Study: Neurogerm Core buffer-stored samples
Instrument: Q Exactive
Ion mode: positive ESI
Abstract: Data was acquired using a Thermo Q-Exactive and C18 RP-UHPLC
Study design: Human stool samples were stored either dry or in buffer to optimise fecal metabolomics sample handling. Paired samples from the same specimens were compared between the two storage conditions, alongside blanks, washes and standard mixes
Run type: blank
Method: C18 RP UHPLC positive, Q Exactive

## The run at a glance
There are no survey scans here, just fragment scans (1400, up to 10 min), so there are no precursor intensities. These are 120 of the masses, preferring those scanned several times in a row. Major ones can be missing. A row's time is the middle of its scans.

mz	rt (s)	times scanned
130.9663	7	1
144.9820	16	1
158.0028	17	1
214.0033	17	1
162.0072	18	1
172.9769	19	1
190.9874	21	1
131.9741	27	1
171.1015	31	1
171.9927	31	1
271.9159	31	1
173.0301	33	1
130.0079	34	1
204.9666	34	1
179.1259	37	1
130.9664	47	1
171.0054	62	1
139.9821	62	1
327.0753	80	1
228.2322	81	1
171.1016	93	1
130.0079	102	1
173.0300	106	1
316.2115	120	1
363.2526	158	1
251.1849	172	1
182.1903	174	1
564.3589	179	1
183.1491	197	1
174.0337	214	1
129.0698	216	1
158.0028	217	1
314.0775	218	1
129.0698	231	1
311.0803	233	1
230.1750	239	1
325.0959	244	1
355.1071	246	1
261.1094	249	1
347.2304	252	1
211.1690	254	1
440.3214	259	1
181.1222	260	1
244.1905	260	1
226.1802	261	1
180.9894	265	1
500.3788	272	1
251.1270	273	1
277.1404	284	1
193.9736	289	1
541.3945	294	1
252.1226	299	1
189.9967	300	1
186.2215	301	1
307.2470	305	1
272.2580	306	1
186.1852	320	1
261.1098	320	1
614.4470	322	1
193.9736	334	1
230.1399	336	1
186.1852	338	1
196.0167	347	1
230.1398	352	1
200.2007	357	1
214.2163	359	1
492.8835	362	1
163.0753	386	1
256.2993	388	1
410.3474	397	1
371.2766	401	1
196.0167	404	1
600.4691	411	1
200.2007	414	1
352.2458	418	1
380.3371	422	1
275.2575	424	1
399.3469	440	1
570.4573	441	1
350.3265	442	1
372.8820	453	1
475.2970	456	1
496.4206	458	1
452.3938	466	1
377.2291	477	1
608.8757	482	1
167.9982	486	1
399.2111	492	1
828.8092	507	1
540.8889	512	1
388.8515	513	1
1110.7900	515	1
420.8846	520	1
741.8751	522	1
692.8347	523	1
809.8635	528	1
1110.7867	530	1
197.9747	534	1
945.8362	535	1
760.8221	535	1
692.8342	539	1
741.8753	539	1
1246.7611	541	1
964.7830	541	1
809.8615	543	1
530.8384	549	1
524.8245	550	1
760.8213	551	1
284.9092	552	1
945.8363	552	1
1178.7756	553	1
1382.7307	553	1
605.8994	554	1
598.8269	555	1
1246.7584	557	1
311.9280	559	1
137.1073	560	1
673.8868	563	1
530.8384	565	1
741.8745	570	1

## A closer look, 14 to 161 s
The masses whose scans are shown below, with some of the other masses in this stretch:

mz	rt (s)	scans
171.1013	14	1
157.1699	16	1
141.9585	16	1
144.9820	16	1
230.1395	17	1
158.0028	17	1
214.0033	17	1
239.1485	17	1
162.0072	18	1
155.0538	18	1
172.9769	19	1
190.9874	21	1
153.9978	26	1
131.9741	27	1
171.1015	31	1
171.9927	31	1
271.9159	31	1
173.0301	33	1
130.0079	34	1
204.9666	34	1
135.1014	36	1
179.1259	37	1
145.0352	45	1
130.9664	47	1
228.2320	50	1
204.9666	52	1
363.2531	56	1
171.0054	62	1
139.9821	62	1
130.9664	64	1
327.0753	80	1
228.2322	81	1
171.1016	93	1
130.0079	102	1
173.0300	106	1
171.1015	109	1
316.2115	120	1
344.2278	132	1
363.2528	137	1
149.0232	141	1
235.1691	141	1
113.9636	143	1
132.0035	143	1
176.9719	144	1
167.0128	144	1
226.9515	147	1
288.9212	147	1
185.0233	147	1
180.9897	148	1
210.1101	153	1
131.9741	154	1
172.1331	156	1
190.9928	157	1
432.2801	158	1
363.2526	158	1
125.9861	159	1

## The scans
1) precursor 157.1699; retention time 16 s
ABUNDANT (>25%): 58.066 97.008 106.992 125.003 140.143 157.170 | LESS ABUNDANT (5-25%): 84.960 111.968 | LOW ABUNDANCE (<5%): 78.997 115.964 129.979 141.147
Tentatively 4-Amino-2,2,6,6-tetramethylpyridine, CC1(C)CC(N)CC(C)(C)N1 or a related isomer (C9H20N2, [M+H]+).
Assigned peaks:
  157.170 = C9H21N2+ precursor
  140.143 = C9H18N+ (NH3 lost)
  58.066 = C3H8N+ (C6H13N lost)
Ranked candidates for C9H20N2 [M+H]+:
  4-Amino-2,2,6,6-tetramethylpyridine, CC1(C)CC(N)CC(C)(C)N1, p=0.49
  other, p=0.51

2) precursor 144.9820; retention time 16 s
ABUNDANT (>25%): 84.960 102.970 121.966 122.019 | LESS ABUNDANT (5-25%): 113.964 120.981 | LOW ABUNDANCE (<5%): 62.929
Likely inorganic or metal-containing ion.

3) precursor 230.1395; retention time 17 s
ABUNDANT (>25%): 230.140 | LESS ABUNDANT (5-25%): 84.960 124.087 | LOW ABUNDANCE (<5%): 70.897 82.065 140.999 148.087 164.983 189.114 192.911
Best ion formula, uncertain: C12H16N5+. The call may need more than this one scan.

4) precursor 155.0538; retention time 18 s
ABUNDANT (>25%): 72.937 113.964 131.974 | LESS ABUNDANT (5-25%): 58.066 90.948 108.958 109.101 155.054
Likely inorganic or metal-containing ion.

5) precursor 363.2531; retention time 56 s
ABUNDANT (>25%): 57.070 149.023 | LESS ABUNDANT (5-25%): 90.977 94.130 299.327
C22H35O4+; most likely C22H34O4 as [M+H]+. No structure assigned. Class: Benzene and substituted derivatives.
Assigned peaks:
  149.023 = C8H5O3+
  57.070 = C4H9+
Ranked candidates for C22H34O4 [M+H]+:
  Diisoheptyl phthalate, CC(C)CCCCOC(=O)c1ccccc1C(=O)OCCCCC(C)C, p=0.23
  Diheptyl phthalate, CCCCCCCOC(=O)c1ccccc1C(=O)OCCCCCCC, p=0.18
  other, p=0.59

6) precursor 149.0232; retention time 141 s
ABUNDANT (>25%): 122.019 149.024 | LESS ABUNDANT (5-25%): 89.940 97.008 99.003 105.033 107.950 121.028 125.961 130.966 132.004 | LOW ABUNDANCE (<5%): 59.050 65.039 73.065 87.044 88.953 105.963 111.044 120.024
Best ion formula, uncertain: C8H5O3+. This scan alone may not settle the call.

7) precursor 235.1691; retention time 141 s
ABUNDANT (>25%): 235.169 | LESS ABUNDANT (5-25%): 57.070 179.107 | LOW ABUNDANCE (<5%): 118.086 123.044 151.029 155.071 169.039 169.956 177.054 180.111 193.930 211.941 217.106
[M+H]+ of C15H22O2, probably 3,5-Ditert-butyl-4-hydroxybenzaldehyde, CC(C)(C)c1cc(C=O)cc(C(C)(C)C)c1O. This scan alone may not settle the call.
Assigned peaks:
  235.169 = C15H23O2+ precursor
  179.107 = C11H15O2+ (C4H8 lost)
  123.044 = C7H7O2+ (C8H16 lost)
  57.070 = C4H9+ (C11H14O2 lost)
Ranked candidates for C15H22O2 [M+H]+:
  3,5-Ditert-butyl-4-hydroxybenzaldehyde, CC(C)(C)c1cc(C=O)cc(C(C)(C)C)c1O, p=0.82
  3,5-Di-tert-butylsalicylaldehyde, CC(C)(C)c1cc(C=O)c(O)c(C(C)(C)C)c1, p=0.06
  other, p=0.12

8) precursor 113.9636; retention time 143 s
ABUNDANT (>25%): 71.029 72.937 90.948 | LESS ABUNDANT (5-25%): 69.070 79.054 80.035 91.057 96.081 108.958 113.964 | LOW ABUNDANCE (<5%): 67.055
Likely iron adduct ion: FeC2H4NO+.

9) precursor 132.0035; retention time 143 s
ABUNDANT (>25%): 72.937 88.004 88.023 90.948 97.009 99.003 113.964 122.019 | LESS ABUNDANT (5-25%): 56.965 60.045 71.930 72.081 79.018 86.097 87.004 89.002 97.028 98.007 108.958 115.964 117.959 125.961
Unknown.

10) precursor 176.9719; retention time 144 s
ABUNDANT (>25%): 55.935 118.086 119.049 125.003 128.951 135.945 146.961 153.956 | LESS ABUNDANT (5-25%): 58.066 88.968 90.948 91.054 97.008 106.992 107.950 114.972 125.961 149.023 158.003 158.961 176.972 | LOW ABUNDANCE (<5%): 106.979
Likely inorganic or metal-containing ion.

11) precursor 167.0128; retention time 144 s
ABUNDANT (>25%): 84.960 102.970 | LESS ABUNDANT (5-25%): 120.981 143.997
Likely inorganic or metal-containing ion.

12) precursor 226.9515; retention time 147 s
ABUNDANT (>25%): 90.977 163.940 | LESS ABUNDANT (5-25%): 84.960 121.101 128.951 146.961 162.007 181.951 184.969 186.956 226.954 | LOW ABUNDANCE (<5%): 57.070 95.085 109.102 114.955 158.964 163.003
Likely salt cluster ion.

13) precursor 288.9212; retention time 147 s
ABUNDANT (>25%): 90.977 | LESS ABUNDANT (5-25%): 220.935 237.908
Likely inorganic or metal-containing ion.

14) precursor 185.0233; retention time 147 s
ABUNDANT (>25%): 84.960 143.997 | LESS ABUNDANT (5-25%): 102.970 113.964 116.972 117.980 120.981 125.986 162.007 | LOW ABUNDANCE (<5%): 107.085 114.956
Likely calcium adduct ion: CaC5H9N2O3+.

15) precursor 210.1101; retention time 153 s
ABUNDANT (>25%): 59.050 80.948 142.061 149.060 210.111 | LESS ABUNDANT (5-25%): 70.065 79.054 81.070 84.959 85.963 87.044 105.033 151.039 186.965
C9H17NNaO3+; most likely C9H17NO3 as [M+Na]+. No structure assigned. This ion alone may not settle the call.
Assigned peaks:
  210.111 = C9H17NNaO3+ precursor
  105.033 = C7H5O+
  87.044 = C4H7O2+ (C5H10NNaO lost)
  81.070 = C6H9+ (C3H8NNaO3 lost)
  79.054 = C6H7+
  70.065 = C4H8N+ (C5H9NaO3 lost)
  59.050 = C3H7O+ (C6H10NNaO2 lost)

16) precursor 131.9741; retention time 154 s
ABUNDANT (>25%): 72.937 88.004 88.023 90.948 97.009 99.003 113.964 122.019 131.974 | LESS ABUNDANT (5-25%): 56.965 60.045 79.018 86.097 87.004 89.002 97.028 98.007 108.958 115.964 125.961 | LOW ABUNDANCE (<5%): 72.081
Likely iron adduct ion: FeC2H6NO2+.

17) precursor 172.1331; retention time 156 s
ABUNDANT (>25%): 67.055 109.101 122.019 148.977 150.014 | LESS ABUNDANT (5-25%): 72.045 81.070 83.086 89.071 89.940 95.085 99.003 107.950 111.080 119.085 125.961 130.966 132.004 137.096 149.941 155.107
C9H18NO2+; most likely C9H14O2 as [M+NH4]+. No structure assigned. Some main peaks are unassigned, so the spectrum may be mixed.

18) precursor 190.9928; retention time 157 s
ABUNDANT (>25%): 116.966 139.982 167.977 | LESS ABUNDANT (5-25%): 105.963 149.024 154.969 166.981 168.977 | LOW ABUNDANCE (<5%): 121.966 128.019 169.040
Likely inorganic or metal-containing ion.

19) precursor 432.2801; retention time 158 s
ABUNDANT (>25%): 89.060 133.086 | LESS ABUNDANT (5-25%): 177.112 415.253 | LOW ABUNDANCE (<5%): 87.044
[M+NH4]+ of C18H38O10, probably Nonaethylene glycol, OCCOCCOCCOCCOCCOCCOCCOCCOCCO. Class: Organooxygen compounds.
Assigned peaks:
  415.253 = C18H39O10+ (NH3 lost)
  177.112 = C8H17O4+
  133.086 = C6H13O3+
  89.060 = C4H9O2+
  87.044 = C4H7O2+
Ranked candidates for C18H38O10 [M+NH4]+:
  Nonaethylene glycol, OCCOCCOCCOCCOCCOCCOCCOCCOCCO, p=0.88
  other, p=0.12

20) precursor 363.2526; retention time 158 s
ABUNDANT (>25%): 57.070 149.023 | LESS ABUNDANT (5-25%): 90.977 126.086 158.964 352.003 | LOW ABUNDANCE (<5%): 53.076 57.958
Tentatively Diheptyl phthalate, CCCCCCCOC(=O)c1ccccc1C(=O)OCCCCCCC or a related isomer (C22H34O4, [M+H]+). Class: Benzene and substituted derivatives.
Assigned peaks:
  149.023 = C8H5O3+
  57.070 = C4H9+

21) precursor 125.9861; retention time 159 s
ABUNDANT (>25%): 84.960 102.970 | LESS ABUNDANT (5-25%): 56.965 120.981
Likely calcium adduct ion: CaC3H4NO2+.

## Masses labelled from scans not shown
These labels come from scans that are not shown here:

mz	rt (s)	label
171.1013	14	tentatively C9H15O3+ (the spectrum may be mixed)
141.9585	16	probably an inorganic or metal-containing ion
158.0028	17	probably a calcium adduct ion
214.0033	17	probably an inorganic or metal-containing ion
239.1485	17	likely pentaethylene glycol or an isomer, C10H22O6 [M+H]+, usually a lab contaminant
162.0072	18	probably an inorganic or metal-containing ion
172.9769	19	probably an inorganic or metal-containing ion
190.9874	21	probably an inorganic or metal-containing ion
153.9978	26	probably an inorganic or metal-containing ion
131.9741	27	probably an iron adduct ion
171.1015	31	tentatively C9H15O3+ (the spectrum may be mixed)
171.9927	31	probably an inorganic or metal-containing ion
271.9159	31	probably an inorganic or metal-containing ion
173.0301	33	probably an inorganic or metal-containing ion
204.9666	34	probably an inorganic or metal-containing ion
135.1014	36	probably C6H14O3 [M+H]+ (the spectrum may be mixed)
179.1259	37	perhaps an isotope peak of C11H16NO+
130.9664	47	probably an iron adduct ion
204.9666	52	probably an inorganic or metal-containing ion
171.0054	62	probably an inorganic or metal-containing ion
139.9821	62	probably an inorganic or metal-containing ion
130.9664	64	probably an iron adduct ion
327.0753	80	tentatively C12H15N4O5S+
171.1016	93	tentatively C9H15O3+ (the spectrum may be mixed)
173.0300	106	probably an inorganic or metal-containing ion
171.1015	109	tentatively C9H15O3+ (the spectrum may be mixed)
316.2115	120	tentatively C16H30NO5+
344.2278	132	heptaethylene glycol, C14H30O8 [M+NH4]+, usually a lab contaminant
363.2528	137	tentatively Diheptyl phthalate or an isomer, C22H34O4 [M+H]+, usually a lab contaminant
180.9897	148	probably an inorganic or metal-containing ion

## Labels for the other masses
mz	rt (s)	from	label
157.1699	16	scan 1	tentatively 4-Amino-2,2,6,6-tetramethylpyridine or an isomer, C9H20N2 [M+H]+, usually a lab contaminant
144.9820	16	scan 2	probably an inorganic or metal-containing ion
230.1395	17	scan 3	tentatively C12H16N5+
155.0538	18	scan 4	probably an inorganic or metal-containing ion
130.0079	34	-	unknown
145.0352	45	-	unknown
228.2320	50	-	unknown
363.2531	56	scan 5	probably C22H34O4 [M+H]+
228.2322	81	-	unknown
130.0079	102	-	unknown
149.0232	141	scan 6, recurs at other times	tentatively C8H5O3+ (perhaps background, or a peak's tail)
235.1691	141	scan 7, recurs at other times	likely 3,5-Ditert-butyl-4-hydroxybenzaldehyde, C15H22O2 [M+H]+, usually a lab contaminant (perhaps background, or a peak's tail)
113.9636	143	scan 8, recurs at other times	probably an iron adduct ion (perhaps background, or a peak's tail)
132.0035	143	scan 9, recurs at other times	unknown (perhaps background, or a peak's tail)
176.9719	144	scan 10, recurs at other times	probably an inorganic or metal-containing ion (perhaps background, or a peak's tail)
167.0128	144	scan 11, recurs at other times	probably an inorganic or metal-containing ion (perhaps background, or a peak's tail)
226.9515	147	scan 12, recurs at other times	probably a salt cluster ion (perhaps background, or a peak's tail)
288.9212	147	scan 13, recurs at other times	probably an inorganic or metal-containing ion (perhaps background, or a peak's tail)
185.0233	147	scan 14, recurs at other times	probably a calcium adduct ion (perhaps background, or a peak's tail)
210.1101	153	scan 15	probably C9H17NO3 [M+Na]+
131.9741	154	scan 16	probably an iron adduct ion
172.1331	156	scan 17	probably C9H14O2 [M+NH4]+ (the spectrum may be mixed)
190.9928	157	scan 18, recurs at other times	probably an inorganic or metal-containing ion (perhaps background, or a peak's tail)
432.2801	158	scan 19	likely Nonaethylene glycol, C18H38O10 [M+NH4]+, usually a lab contaminant
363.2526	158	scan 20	tentatively Diheptyl phthalate or an isomer, C22H34O4 [M+H]+, usually a lab contaminant
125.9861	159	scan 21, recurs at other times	probably a calcium adduct ion (perhaps background, or a peak's tail)